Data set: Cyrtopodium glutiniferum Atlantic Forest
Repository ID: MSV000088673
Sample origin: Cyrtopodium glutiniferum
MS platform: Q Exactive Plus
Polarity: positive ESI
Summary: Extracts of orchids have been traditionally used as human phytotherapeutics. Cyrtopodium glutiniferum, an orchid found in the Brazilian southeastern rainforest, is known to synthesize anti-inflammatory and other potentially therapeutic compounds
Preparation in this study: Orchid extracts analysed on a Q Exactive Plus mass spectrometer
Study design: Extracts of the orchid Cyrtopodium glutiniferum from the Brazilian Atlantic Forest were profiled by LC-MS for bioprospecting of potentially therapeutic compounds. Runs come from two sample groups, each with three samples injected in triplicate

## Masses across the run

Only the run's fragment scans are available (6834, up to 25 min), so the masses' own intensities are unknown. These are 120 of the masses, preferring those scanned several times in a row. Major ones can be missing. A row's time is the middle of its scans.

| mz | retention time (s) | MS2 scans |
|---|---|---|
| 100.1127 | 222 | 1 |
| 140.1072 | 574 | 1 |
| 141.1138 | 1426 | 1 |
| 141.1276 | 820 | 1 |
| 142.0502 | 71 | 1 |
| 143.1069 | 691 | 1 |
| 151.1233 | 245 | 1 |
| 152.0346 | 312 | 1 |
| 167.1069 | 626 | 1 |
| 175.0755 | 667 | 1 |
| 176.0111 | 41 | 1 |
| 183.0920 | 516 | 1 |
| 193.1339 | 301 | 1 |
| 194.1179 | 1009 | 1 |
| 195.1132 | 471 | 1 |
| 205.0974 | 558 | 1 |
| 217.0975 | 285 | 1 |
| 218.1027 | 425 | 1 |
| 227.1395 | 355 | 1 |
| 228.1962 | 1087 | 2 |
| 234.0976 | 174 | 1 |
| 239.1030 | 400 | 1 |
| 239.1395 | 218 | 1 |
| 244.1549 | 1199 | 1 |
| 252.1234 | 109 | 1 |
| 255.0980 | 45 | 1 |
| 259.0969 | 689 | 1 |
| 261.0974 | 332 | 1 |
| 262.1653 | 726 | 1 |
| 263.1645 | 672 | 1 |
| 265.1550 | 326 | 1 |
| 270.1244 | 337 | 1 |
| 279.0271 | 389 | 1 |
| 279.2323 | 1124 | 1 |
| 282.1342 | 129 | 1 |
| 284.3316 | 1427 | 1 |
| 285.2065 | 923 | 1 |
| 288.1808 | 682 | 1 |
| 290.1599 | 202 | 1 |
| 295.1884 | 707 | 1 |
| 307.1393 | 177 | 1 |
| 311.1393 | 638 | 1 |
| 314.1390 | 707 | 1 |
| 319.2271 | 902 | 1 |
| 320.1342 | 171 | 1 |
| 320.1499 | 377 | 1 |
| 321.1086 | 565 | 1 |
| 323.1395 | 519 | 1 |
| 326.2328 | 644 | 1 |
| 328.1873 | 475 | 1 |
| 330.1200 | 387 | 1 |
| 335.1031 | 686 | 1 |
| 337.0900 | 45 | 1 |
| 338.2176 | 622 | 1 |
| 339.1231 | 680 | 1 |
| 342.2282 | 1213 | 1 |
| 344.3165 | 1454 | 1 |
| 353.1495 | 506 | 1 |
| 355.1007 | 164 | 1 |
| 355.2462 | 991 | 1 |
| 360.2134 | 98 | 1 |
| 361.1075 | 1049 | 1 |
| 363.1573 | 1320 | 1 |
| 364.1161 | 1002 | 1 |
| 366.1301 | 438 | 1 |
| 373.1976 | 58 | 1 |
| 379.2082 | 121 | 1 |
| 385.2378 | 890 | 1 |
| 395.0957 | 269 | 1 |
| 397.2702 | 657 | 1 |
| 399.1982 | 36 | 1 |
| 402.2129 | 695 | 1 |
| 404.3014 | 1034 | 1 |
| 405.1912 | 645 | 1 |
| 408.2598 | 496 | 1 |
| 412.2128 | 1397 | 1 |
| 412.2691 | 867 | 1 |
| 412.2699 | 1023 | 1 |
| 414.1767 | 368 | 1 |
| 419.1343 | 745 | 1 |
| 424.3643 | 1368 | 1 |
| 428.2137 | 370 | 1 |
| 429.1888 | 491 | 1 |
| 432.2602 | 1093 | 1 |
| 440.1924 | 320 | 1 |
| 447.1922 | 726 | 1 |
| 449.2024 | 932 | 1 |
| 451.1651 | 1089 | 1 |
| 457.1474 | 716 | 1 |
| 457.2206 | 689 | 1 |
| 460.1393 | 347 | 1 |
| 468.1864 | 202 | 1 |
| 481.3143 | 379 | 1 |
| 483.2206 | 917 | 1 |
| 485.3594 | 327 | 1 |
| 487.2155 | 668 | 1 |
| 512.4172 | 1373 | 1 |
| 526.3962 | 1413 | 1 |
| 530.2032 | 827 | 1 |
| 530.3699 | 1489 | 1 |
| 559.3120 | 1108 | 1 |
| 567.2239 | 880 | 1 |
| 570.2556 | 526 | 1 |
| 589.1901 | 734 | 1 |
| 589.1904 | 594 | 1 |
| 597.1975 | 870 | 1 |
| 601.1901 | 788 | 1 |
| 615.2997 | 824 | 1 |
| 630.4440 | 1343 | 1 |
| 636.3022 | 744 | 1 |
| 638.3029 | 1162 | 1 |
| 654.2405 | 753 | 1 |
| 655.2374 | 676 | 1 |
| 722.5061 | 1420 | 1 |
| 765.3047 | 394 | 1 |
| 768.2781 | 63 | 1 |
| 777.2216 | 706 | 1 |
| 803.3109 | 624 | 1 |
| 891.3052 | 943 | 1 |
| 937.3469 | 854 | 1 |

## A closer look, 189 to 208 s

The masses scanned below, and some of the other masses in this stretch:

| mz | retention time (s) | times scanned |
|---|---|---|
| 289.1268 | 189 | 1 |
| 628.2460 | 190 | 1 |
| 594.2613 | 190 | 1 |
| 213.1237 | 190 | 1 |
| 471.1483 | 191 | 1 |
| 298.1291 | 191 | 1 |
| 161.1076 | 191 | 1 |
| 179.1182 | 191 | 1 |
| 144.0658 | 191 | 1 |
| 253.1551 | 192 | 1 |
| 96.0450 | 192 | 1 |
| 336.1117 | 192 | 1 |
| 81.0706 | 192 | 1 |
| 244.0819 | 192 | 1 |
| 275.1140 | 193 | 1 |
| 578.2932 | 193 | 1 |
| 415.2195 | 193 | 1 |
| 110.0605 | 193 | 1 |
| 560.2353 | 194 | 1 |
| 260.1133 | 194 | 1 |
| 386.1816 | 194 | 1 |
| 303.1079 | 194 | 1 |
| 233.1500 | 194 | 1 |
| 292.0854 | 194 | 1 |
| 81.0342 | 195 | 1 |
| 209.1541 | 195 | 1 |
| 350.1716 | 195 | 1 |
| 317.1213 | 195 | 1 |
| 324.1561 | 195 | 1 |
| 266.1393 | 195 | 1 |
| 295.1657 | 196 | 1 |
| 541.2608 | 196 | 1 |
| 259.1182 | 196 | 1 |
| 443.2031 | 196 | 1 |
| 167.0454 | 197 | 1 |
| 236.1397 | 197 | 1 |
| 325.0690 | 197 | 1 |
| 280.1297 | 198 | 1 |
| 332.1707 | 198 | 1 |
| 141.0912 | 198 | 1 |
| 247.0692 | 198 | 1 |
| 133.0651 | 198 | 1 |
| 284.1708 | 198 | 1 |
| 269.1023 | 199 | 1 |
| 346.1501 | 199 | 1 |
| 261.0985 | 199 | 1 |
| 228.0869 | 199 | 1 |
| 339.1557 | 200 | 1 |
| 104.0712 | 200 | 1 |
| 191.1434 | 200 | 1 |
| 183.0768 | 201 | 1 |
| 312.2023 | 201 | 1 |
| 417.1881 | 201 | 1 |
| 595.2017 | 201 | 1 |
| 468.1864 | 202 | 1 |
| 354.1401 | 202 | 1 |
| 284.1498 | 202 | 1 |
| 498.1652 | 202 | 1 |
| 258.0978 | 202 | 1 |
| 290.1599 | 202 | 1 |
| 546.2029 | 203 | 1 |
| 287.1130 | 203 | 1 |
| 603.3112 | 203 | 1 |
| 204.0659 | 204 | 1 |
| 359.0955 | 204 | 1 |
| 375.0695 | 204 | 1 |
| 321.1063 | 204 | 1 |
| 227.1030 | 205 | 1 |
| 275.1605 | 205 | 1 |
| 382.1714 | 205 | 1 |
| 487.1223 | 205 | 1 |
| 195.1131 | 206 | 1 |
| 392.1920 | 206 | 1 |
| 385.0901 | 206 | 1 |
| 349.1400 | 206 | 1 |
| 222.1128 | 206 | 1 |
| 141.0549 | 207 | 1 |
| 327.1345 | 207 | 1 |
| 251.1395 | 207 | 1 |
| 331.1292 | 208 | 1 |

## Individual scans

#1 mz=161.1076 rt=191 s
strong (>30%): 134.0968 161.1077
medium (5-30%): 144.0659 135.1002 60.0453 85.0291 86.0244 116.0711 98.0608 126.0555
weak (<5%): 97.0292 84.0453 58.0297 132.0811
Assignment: Best ion formula, uncertain: C10H13N2+. May be an in-source fragment. Estimated probability 0.79.
Annotated peaks: 134.0968 C9H12N+ (loss of HCN); 161.1077 C10H13N2+ precursor

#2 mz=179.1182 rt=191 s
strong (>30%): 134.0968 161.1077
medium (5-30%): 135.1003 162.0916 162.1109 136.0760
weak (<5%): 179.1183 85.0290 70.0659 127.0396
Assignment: The ion is C10H15N2O+. Estimated probability 1.00.
Annotated peaks: 134.0968 C9H12N+ (loss of CH3NO); 136.0760 C8H10NO+ (loss of C2H5N); 161.1077 C10H13N2+ (loss of H2O); 162.0916 C10H12NO+ (loss of NH3); 179.1183 C10H15N2O+ precursor

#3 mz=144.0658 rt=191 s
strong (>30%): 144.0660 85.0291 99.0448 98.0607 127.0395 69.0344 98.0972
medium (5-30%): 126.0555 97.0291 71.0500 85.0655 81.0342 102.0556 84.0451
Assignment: The ion is C6H10NO3+. Estimated probability 0.99.
Annotated peaks: 69.0344 C4H5O+ (loss of C2H5NO2); 71.0500 C4H7O+ (loss of C2H3NO2); 81.0342 C5H5O+ (loss of CH5NO2); 84.0451 C4H6NO+ (loss of C2H4O2); 85.0291 C4H5O2+ (loss of C2H5NO); 85.0655 C5H9O+ (loss of CHNO2); 97.0291 C5H5O2+ (loss of CH5NO); 98.0607 C5H8NO+ (loss of CH2O2); 99.0448 C5H7O2+ (loss of CH3NO); 102.0556 C4H8NO2+ (loss of C2H2O); 126.0555 C6H8NO2+ (loss of H2O); 127.0395 C6H7O3+ (loss of NH3); 144.0660 C6H10NO3+ precursor

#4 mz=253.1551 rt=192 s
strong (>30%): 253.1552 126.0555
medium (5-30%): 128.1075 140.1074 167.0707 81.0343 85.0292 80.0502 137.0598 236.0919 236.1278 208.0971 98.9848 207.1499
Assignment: Best ion formula, uncertain: C13H21N2O3+. Estimated probability 0.79.
Annotated peaks: 80.0502 C5H6N+; 81.0343 C5H5O+; 85.0292 C4H5O2+; 126.0555 C6H8NO2+; 128.1075 C7H14NO+; 137.0598 C8H9O2+; 140.1074 C8H14NO+; 167.0707 C9H11O3+ (loss of C4H10N2); 207.1499 C12H19N2O+ (loss of CH2O2); 208.0971 C11H14NO3+ (loss of C2H7N); 253.1552 C13H21N2O3+ precursor

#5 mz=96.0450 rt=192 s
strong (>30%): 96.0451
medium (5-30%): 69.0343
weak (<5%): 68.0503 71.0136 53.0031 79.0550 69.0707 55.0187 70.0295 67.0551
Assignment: Neutral losses: HCN to 69.0343, CO to 68.0503. Small ions: 69.0343 C4H5O+, 68.0503 C4H6N+. No formula scored well. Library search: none.

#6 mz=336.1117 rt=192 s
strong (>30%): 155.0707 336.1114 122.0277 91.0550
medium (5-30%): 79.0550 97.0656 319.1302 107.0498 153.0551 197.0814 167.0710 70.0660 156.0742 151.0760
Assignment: Ion C13H22NO7S+, likely [M+H]+ of C13H21NO7S; structure open. Estimated probability 0.84.
Annotated peaks: 70.0660 C4H8N+; 79.0550 C6H7+; 91.0550 C7H7+; 97.0656 C6H9O+; 107.0498 C7H7O+; 122.0277 C3H8NO2S+; 151.0760 C9H11O2+; 153.0551 C8H9O3+; 155.0707 C8H11O3+; 167.0710 C9H11O3+; 197.0814 C10H13O4+; 336.1114 C13H22NO7S+ precursor

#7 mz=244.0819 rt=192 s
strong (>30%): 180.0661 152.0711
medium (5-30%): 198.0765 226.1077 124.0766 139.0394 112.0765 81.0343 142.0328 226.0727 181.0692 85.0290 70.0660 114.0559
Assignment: Ion C10H14NO6+, likely [M+H]+ of C10H13NO6; structure open. Estimated probability 0.85. Class: Carboxylic acids and derivatives.
Annotated peaks: 70.0660 C4H8N+; 81.0343 C5H5O+; 85.0290 C4H5O2+; 112.0765 C6H10NO+; 114.0559 C5H8NO2+; 124.0766 C7H10NO+; 139.0394 C7H7O3+; 152.0711 C8H10NO2+ (loss of C2H4O4); 180.0661 C9H10NO3+ (loss of CH2O2 + H2O); 198.0765 C9H12NO4+ (loss of CH2O2); 226.0727 C10H12NO5+ (loss of H2O)

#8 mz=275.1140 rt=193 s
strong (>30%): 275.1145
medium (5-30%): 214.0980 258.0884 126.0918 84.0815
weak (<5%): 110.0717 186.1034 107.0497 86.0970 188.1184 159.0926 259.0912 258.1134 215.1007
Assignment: Best ion formula, uncertain: C13H15N4O3+. Estimated probability 0.79.
Annotated peaks: 84.0815 C5H10N+; 107.0497 C7H7O+; 110.0717 C5H8N3+; 126.0918 C7H12NO+; 159.0926 C10H11N2+; 186.1034 C11H12N3+ (loss of C2H3NO3); 188.1184 C11H14N3+ (loss of C2HNO3); 214.0980 C12H12N3O+ (loss of CH3NO2); 258.0884 C13H12N3O3+ (loss of NH3); 275.1145 C13H15N4O3+ precursor

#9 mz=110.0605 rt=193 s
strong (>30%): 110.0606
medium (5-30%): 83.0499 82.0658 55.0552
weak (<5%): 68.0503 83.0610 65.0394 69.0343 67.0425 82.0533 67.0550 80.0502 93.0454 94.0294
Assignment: The ion is C6H8NO+. Estimated probability 0.95.
Annotated peaks: 55.0552 C4H7+ (loss of C2HNO); 65.0394 C5H5+ (loss of CH3NO); 67.0550 C5H7+ (loss of HNCO); 68.0503 C4H6N+ (loss of C2H2O); 69.0343 C4H5O+ (loss of C2H3N); 80.0502 C5H6N+ (loss of CH2O); 82.0658 C5H8N+ (loss of CO); 83.0499 C5H7O+ (loss of HCN); 94.0294 C5H4NO+ (loss of CH4); 110.0606 C6H8NO+ precursor

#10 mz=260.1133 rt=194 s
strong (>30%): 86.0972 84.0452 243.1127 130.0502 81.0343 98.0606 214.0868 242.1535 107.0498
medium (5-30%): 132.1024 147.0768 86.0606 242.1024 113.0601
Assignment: The ion is C11H18NO6+. Estimated probability 0.99. Class: Carboxylic acids and derivatives.
Annotated peaks: 81.0343 C5H5O+; 84.0452 C4H6NO+; 86.0606 C4H8NO+; 86.0972 C5H12N+; 98.0606 C5H8NO+; 107.0498 C7H7O+; 113.0601 C6H9O2+; 130.0502 C5H8NO3+; 132.1024 C6H14NO2+

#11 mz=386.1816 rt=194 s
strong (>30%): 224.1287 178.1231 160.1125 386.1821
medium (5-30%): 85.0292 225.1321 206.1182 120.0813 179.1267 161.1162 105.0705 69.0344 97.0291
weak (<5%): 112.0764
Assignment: Ion C18H28NO8+, likely [M+H]+ of C18H27NO8; structure open. Estimated probability 1.00.
Annotated peaks: 69.0344 C4H5O+; 85.0292 C4H5O2+; 97.0291 C5H5O2+; 105.0705 C8H9+; 112.0764 C6H10NO+; 120.0813 C8H10N+; 160.1125 C11H14N+; 178.1231 C11H16NO+; 206.1182 C12H16NO2+; 224.1287 C12H18NO3+; 386.1821 C18H28NO8+ precursor
Candidates for C18H27NO8 [M+H]+, with the chance of each: CC(CNC(Cc1ccccc1)C(=O)O)OC1OC(CO)C(O)C(O)C1O (in silico) (21%); something else (79%)

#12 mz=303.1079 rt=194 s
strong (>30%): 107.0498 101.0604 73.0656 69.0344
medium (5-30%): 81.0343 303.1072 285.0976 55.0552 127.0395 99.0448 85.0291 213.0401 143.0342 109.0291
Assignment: The ion is C13H19O8+. Estimated probability 0.96.
Annotated peaks: 55.0552 C4H7+; 69.0344 C4H5O+; 73.0656 C4H9O+; 81.0343 C5H5O+; 85.0291 C4H5O2+; 99.0448 C5H7O2+; 101.0604 C5H9O2+; 107.0498 C7H7O+; 109.0291 C6H5O2+; 127.0395 C6H7O3+; 143.0342 C6H7O4+; 213.0401 C9H9O6+ (loss of C4H10O2); 285.0976 C13H17O7+ (loss of H2O); 303.1072 C13H19O8+ precursor

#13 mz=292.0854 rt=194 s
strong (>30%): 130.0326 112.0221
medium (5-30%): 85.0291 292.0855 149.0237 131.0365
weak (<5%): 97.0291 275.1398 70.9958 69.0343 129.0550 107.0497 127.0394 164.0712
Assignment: Ion C11H18NO6S+, likely [M+H]+ of C11H17NO6S; structure open. Estimated probability 1.00.
Annotated peaks: 69.0343 C4H5O+; 70.9958 C3H3S+; 85.0291 C4H5O2+; 97.0291 C5H5O2+; 112.0221 C5H6NS+; 130.0326 C5H8NOS+; 149.0237 C8H5O3+; 292.0855 C11H18NO6S+ precursor
Candidates for C11H17NO6S [M+H]+, with the chance of each: Cc1nc(COC2OC(CO)C(O)C(O)C2O)cs1 (in silico) (14%); something else (86%)

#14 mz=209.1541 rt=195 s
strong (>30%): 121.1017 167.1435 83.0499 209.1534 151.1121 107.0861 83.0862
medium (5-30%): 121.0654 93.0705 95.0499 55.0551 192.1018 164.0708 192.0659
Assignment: Precursor ion composition C13H21O2+; no structure assigned.
Annotated peaks: 55.0551 C4H7+; 83.0499 C5H7O+; 83.0862 C6H11+; 93.0705 C7H9+; 95.0499 C6H7O+; 107.0861 C8H11+; 121.0654 C8H9O+ (loss of C5H12O); 121.1017 C9H13+ (loss of C4H8O2); 151.1121 C10H15O+ (loss of C3H6O); 167.1435 C11H19O+ (loss of C2H2O); 209.1534 C13H21O2+ precursor

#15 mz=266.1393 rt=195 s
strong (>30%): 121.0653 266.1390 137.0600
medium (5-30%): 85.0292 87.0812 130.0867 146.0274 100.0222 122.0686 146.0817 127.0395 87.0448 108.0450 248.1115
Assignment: The ion is C14H20NO4+. Estimated probability 0.99.
Annotated peaks: 85.0292 C4H5O2+; 87.0448 C4H7O2+; 87.0812 C5H11O+; 108.0450 C6H6NO+; 121.0653 C8H9O+; 127.0395 C6H7O3+; 130.0867 C6H12NO2+; 137.0600 C8H9O2+; 146.0817 C6H12NO3+; 266.1390 C14H20NO4+ precursor

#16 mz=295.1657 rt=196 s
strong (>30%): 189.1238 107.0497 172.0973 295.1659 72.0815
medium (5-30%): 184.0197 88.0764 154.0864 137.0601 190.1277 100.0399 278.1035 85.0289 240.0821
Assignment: Ion C15H23N2O4+, likely [M+H]+ of C15H22N2O4; structure open. Estimated probability 0.96.
Annotated peaks: 72.0815 C4H10N+; 85.0289 C4H5O2+; 88.0764 C4H10NO+; 100.0399 C4H6NO2+; 107.0497 C7H7O+; 137.0601 C8H9O2+; 154.0864 C8H12NO2+; 172.0973 C8H14NO3+; 189.1238 C8H17N2O3+; 295.1659 C15H23N2O4+ precursor
Candidates for C15H22N2O4 [M+H]+, with the chance of each: CN(C)C1C2OCC(O2)C(NCc2ccccc2O)C1O (in silico) (12%); something else (88%)

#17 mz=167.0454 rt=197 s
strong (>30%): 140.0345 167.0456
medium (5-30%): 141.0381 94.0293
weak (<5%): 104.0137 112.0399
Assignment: Ion C7H7N2O3+, likely [M+H]+ of C7H6N2O3; structure open. Estimated probability 0.98. Class: Pyridines and derivatives.
Annotated peaks: 94.0293 C5H4NO+ (loss of C2H3NO2); 112.0399 C5H6NO2+ (loss of C2HNO); 140.0345 C6H6NO3+ (loss of HCN); 167.0456 C7H7N2O3+ precursor
Candidates for C7H6N2O3 [M+H]+, with the chance of each: 2-carbamoylpyridine-4-carboxylic acid, NC(=O)c1cc(C(=O)O)ccn1 (9%); 6-carbamoylpyridine-2-carboxylic acid, NC(=O)c1cccc(C(=O)O)n1 (6%); something else (85%)

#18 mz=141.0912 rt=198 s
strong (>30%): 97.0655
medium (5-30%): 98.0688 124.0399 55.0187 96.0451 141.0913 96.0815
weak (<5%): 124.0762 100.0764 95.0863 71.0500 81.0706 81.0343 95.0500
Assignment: The ion is C8H13O2+. Estimated probability 0.99.
Annotated peaks: 55.0187 C3H3O+ (loss of C5H10O); 71.0500 C4H7O+ (loss of C4H6O); 81.0706 C6H9+ (loss of C2H4O2); 95.0863 C7H11+ (loss of CH2O2); 97.0655 C6H9O+ (loss of C2H4O); 141.0913 C8H13O2+ precursor

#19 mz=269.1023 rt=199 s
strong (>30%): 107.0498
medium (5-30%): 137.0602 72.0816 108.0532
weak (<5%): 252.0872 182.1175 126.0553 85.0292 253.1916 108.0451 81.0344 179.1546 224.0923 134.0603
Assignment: The ion is C13H17O6+. Estimated probability 1.00.
Annotated peaks: 107.0498 C7H7O+; 137.0602 C8H9O2+

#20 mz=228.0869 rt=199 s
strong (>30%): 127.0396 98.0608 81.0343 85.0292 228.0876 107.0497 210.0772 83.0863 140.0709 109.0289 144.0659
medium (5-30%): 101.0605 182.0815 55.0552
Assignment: The ion is C10H14NO5+. Estimated probability 0.99.
Annotated peaks: 55.0552 C4H7+; 81.0343 C5H5O+; 83.0863 C6H11+; 85.0292 C4H5O2+; 98.0608 C5H8NO+; 101.0605 C5H9O2+; 107.0497 C7H7O+; 109.0289 C6H5O2+; 127.0396 C6H7O3+; 140.0709 C7H10NO2+ (loss of C3H4O3); 144.0659 C6H10NO3+ (loss of C4H4O2); 182.0815 C9H12NO3+ (loss of CH2O2); 210.0772 C10H12NO4+ (loss of H2O); 228.0876 C10H14NO5+ precursor

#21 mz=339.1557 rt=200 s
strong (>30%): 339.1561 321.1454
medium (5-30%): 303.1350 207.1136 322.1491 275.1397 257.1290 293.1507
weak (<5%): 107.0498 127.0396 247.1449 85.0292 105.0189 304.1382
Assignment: The ion is C16H23N2O6+. Estimated probability 0.99.
Annotated peaks: 85.0292 C4H5O2+; 105.0189 C3H5O4+; 107.0498 C7H7O+; 127.0396 C6H7O3+; 207.1136 C11H15N2O2+; 247.1449 C14H19N2O2+ (loss of C2H4O4); 257.1290 C15H17N2O2+; 275.1397 C15H19N2O3+ (loss of CH2O2 + H2O); 293.1507 C15H21N2O4+ (loss of CH2O2); 303.1350 C16H19N2O4+ (loss of 2 H2O); 321.1454 C16H21N2O5+ (loss of H2O); 339.1561 C16H23N2O6+ precursor

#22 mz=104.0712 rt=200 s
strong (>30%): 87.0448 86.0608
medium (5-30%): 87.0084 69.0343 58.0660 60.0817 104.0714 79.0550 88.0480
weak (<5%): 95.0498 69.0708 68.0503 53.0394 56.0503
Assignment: Ion C4H10NO2+, likely [M+H]+ of C4H9NO2; structure open. Estimated probability 0.92.
Annotated peaks: 58.0660 C3H8N+ (loss of CH2O2); 60.0817 C3H10N+ (loss of CO2); 69.0343 C4H5O+ (loss of H2O + NH3); 86.0608 C4H8NO+ (loss of H2O); 87.0448 C4H7O2+ (loss of NH3); 104.0714 C4H10NO2+ precursor
Candidates for C4H9NO2 [M+H]+, with the chance of each: gamma-Aminobutyric acid, NCCCC(=O)O (36%); something else (64%)

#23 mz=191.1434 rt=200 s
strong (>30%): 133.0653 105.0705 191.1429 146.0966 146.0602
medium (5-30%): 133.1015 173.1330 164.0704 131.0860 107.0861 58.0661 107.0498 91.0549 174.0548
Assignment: The ion is C13H19O+. Estimated probability 1.00.
Annotated peaks: 91.0549 C7H7+; 105.0705 C8H9+ (loss of C5H10O); 107.0498 C7H7O+ (loss of C6H12); 107.0861 C8H11+ (loss of C5H8O); 131.0860 C10H11+ (loss of C3H8O); 133.0653 C9H9O+ (loss of C4H10); 133.1015 C10H13+ (loss of C3H6O); 173.1330 C13H17+ (loss of H2O); 191.1429 C13H19O+ precursor

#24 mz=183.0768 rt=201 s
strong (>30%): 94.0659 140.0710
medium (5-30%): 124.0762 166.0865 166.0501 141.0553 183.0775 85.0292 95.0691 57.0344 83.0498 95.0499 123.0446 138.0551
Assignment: Ion C8H11N2O3+, likely [M+H]+ of C8H10N2O3; structure open. Estimated probability 0.82.
Annotated peaks: 57.0344 C3H5O+; 83.0498 C5H7O+; 85.0292 C4H5O2+ (loss of C4H6N2O); 94.0659 C6H8N+ (loss of C2H3NO3); 95.0499 C6H7O+ (loss of C2H4N2O2); 123.0446 C7H7O2+ (loss of CH4N2O); 124.0762 C7H10NO+ (loss of CHNO2); 138.0551 C7H8NO2+ (loss of CH3NO); 140.0710 C7H10NO2+ (loss of HNCO); 141.0553 C7H9O3+ (loss of CH2N2); 166.0501 C8H8NO3+ (loss of NH3); 183.0775 C8H11N2O3+ precursor

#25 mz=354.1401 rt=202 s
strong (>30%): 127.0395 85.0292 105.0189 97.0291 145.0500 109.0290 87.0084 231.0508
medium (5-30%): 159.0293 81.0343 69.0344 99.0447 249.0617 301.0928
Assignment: Ion C13H24NO10+, likely [M+NH4]+ of C13H20O10; structure open. Estimated probability 0.98.
Annotated peaks: 69.0344 C4H5O+; 81.0343 C5H5O+; 85.0292 C4H5O2+; 87.0084 C3H3O3+; 97.0291 C5H5O2+; 99.0447 C5H7O2+; 105.0189 C3H5O4+; 109.0290 C6H5O2+; 127.0395 C6H7O3+; 145.0500 C6H9O4+; 159.0293 C6H7O5+; 249.0617 C9H13O8+; 301.0928 C13H17O8+ (loss of 2 H2O + NH3)

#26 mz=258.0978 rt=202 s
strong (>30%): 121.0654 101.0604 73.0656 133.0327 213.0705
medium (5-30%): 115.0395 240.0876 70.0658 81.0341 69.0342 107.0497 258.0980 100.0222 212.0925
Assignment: The ion is C11H16NO6+. Estimated probability 0.99.
Annotated peaks: 69.0342 C4H5O+; 70.0658 C4H8N+; 73.0656 C4H9O+; 81.0341 C5H5O+; 101.0604 C5H9O2+; 107.0497 C7H7O+; 115.0395 C5H7O3+; 121.0654 C8H9O+; 212.0925 C10H14NO4+ (loss of CH2O2); 240.0876 C11H14NO5+ (loss of H2O); 258.0980 C11H16NO6+ precursor

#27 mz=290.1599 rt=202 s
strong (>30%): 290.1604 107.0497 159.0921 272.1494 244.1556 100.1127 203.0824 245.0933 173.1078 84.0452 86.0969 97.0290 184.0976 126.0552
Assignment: Best ion formula, uncertain: C13H24NO6+. Estimated probability 0.57.
Annotated peaks: 84.0452 C4H6NO+; 86.0969 C5H12N+; 97.0290 C5H5O2+; 100.1127 C6H14N+; 107.0497 C7H7O+; 126.0552 C6H8NO2+; 184.0976 C9H14NO3+; 244.1556 C12H22NO4+ (loss of CH2O2); 290.1604 C13H24NO6+ precursor

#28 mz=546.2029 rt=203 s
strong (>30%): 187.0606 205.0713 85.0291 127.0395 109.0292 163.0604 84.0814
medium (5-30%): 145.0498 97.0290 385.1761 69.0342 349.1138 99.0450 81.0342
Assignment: The ion is C20H36NO16+. Estimated probability 0.99.
Annotated peaks: 69.0342 C4H5O+; 81.0342 C5H5O+; 85.0291 C4H5O2+; 97.0290 C5H5O2+; 99.0450 C5H7O2+; 109.0292 C6H5O2+; 127.0395 C6H7O3+; 145.0498 C6H9O4+; 163.0604 C6H11O5+; 187.0606 C8H11O5+; 205.0713 C8H13O6+; 349.1138 C14H21O10+; 385.1761 C18H27NO8+•

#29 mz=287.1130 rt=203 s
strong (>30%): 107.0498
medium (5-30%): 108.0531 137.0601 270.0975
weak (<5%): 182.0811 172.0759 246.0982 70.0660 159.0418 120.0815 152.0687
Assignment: The ion is C13H19O7+. Another ion of the same compound would help confirm this. Estimated probability 0.96.
Annotated peaks: 107.0498 C7H7O+; 137.0601 C8H9O2+

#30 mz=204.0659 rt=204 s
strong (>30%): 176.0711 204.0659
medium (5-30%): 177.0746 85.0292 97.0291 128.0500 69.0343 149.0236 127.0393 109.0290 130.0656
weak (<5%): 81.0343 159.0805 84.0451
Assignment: The ion is C11H10NO3+. Estimated probability 1.00.
Annotated peaks: 69.0343 C4H5O+; 81.0343 C5H5O+; 85.0292 C4H5O2+; 97.0291 C5H5O2+; 109.0290 C6H5O2+ (loss of C5H5NO); 127.0393 C6H7O3+ (loss of C5H3N); 128.0500 C9H6N+ (loss of C2H4O3); 130.0656 C9H8N+ (loss of C2H2O3); 149.0236 C8H5O3+ (loss of C3H5N); 176.0711 C10H10NO2+ (loss of CO); 204.0659 C11H10NO3+ precursor

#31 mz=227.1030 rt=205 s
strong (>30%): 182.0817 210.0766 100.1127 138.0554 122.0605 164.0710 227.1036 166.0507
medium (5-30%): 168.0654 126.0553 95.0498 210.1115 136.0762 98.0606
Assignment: Ion C10H15N2O4+, likely [M+H]+ of C10H14N2O4; structure open. Estimated probability 0.78.
Annotated peaks: 95.0498 C6H7O+; 98.0606 C5H8NO+; 122.0605 C7H8NO+; 126.0553 C6H8NO2+; 136.0762 C8H10NO+ (loss of C2H5NO3); 138.0554 C7H8NO2+ (loss of C3H7NO2); 164.0710 C9H10NO2+ (loss of CH5NO2); 166.0507 C8H8NO3+ (loss of C2H7NO); 168.0654 C8H10NO3+ (loss of C2H5NO); 182.0817 C9H12NO3+ (loss of CH3NO); 210.0766 C10H12NO4+ (loss of NH3); 227.1036 C10H15N2O4+ precursor
Candidates for C10H14N2O4 [M+H]+, with the chance of each: Porphobilinogen, NCc1[nH]cc(CCC(=O)O)c1CC(=O)O (14%); something else (86%)

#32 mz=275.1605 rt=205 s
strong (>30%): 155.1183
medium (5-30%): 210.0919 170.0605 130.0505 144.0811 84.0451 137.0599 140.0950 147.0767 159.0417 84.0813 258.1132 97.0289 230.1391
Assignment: Best ion formula, uncertain: C12H23N2O5+. Estimated probability 0.65. Class: Carboxylic acids and derivatives.
Annotated peaks: 84.0451 C4H6NO+; 84.0813 C5H10N+; 97.0289 C5H5O2+; 130.0505 C5H8NO3+; 137.0599 C8H9O2+; 144.0811 C10H10N+; 147.0767 C5H11N2O3+; 155.1183 C8H15N2O+; 159.0417 C5H7N2O4+; 230.1391 C11H20NO4+ (loss of CH3NO)

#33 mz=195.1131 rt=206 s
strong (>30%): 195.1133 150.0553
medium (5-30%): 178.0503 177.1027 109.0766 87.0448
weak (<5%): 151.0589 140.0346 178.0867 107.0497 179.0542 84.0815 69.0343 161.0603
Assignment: Ion C10H15N2O2+, likely [M+H]+ of C10H14N2O2; structure open. Estimated probability 0.92. Class: Carboxylic acids and derivatives.
Annotated peaks: 69.0343 C4H5O+; 84.0815 C5H10N+; 87.0448 C4H7O2+; 107.0497 C7H7O+ (loss of C3H8N2O); 109.0766 C6H9N2+ (loss of C4H6O2); 150.0553 C8H8NO2+ (loss of C2H7N); 177.1027 C10H13N2O+ (loss of H2O); 178.0867 C10H12NO2+ (loss of NH3); 195.1133 C10H15N2O2+ precursor

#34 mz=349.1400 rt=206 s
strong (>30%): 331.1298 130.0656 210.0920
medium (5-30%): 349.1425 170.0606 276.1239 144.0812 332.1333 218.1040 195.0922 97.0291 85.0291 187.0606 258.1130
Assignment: Ion C17H21N2O6+, likely [M+H]+ of C17H20N2O6; structure open. Estimated probability 0.92.
Annotated peaks: 85.0291 C4H5O2+; 97.0291 C5H5O2+; 130.0656 C9H8N+; 144.0812 C10H10N+; 170.0606 C11H8NO+; 187.0606 C8H11O5+; 195.0922 C13H11N2+; 210.0920 C14H12NO+; 218.1040 C9H16NO5+; 258.1130 C15H16NO3+ (loss of C2H5NO3); 276.1239 C15H18NO4+ (loss of C2H3NO2); 331.1298 C17H19N2O5+ (loss of H2O); 349.1425 C17H21N2O6+ precursor
Candidates for C17H20N2O6 [M+H]+, with the chance of each: O=CC(O)C(O)CC(O)C1NC(C(=O)O)Cc2c1[nH]c1ccccc21 (in silico) (12%); something else (88%)

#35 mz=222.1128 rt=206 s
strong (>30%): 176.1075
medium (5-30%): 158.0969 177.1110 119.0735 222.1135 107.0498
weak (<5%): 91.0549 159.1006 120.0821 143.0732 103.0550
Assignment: The ion is C12H16NO3+. Estimated probability 1.00.
Annotated peaks: 91.0549 C7H7+; 107.0498 C7H7O+; 119.0735 C8H9N+•; 158.0969 C11H12N+ (loss of CH2O2 + H2O); 176.1075 C11H14NO+ (loss of CH2O2); 222.1135 C12H16NO3+ precursor

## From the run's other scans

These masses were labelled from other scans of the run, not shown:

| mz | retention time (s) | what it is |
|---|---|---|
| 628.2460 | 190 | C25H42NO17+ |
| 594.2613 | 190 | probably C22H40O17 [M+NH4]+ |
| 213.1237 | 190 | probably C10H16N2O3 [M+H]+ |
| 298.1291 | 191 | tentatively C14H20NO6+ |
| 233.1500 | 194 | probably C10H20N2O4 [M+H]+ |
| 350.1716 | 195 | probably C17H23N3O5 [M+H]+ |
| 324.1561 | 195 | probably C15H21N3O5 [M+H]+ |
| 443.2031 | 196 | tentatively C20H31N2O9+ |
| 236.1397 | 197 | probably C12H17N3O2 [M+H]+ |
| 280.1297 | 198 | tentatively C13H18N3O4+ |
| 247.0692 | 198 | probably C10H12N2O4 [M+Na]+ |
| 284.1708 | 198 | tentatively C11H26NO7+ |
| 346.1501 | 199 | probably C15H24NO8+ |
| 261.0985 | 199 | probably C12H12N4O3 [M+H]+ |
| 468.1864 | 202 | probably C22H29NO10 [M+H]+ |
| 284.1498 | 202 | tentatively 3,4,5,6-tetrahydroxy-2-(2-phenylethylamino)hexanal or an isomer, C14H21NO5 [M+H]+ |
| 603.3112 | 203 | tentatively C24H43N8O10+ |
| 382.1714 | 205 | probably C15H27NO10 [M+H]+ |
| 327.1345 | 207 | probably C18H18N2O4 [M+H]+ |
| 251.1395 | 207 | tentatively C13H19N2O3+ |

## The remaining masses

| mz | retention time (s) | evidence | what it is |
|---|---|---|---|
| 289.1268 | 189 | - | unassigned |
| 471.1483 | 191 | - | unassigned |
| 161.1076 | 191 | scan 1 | tentatively C10H13N2+ |
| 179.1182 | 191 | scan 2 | C10H15N2O+ |
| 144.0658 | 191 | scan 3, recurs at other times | C6H10NO3+ (perhaps background, or a peak's tail) |
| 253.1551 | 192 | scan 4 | tentatively C13H21N2O3+ |
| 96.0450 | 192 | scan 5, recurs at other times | unassigned (perhaps background, or a peak's tail) |
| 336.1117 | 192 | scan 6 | probably C13H21NO7S [M+H]+ |
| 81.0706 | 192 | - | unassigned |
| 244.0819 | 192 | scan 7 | probably C10H13NO6 [M+H]+ |
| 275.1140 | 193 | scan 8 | tentatively C13H15N4O3+ |
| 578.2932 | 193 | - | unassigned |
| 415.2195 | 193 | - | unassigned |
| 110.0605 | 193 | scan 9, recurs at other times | C6H8NO+ (perhaps background, or a peak's tail) |
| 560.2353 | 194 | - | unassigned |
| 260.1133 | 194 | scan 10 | C11H18NO6+ |
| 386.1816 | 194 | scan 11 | probably C18H27NO8 [M+H]+ |
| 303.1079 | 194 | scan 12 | C13H19O8+ |
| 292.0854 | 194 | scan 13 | probably C11H17NO6S [M+H]+ |
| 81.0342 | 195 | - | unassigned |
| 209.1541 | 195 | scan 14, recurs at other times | C13H21O2+ (perhaps background, or a peak's tail) |
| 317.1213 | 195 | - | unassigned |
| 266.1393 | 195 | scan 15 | C14H20NO4+ |
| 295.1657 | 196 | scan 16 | probably C15H22N2O4 [M+H]+ |
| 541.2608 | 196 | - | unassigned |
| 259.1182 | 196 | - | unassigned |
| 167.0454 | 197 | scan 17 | probably C7H6N2O3 [M+H]+ |
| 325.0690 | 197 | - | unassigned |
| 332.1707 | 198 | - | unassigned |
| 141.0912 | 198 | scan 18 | C8H13O2+ |
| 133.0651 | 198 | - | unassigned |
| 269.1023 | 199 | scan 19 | C13H17O6+ |
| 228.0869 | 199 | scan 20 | C10H14NO5+ |
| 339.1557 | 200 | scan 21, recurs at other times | C16H23N2O6+ (perhaps background, or a peak's tail) |
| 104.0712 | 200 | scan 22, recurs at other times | probably C4H9NO2 [M+H]+ (perhaps background, or a peak's tail) |
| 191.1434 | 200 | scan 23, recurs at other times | C13H19O+ (perhaps background, or a peak's tail) |
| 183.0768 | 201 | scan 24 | probably C8H10N2O3 [M+H]+ |
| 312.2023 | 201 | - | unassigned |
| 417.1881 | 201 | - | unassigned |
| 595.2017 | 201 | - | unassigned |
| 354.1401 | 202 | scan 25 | probably C13H20O10 [M+NH4]+ |
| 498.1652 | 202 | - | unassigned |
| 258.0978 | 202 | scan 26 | C11H16NO6+ |
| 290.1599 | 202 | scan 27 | tentatively C13H24NO6+ |
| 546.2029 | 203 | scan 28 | C20H36NO16+ |
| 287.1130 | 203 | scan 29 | probably C13H19O7+ |
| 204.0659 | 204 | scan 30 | C11H10NO3+ |
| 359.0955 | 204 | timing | probably [M+Na]+ of the molecule that gives 354.1401 (C13H20O10) |
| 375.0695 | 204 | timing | probably [M+K]+ of the molecule that gives 354.1401 (C13H20O10) |
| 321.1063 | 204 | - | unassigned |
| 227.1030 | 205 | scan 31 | probably C10H14N2O4 [M+H]+ |
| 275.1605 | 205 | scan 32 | tentatively C12H23N2O5+ |
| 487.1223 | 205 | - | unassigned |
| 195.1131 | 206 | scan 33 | probably C10H14N2O2 [M+H]+ |
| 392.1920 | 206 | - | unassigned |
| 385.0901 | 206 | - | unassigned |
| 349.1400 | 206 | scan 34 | probably C17H20N2O6 [M+H]+ |
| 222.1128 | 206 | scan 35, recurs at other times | C12H16NO3+ (perhaps background, or a peak's tail) |
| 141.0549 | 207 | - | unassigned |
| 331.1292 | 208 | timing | probably [M+H-H2O]+ of the molecule that gives 349.1400 (C17H20N2O6) |

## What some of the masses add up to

- At 202 s, 3 masses probably come from one molecule, C13H20O10: 354.1401 [M+NH4]+, 359.0955 [M+Na]+ and 375.0695 [M+K]+.
- At 206 s, 2 masses probably come from one molecule, C17H20N2O6: 349.1400 [M+H]+ and 331.1292 [M+H-H2O]+.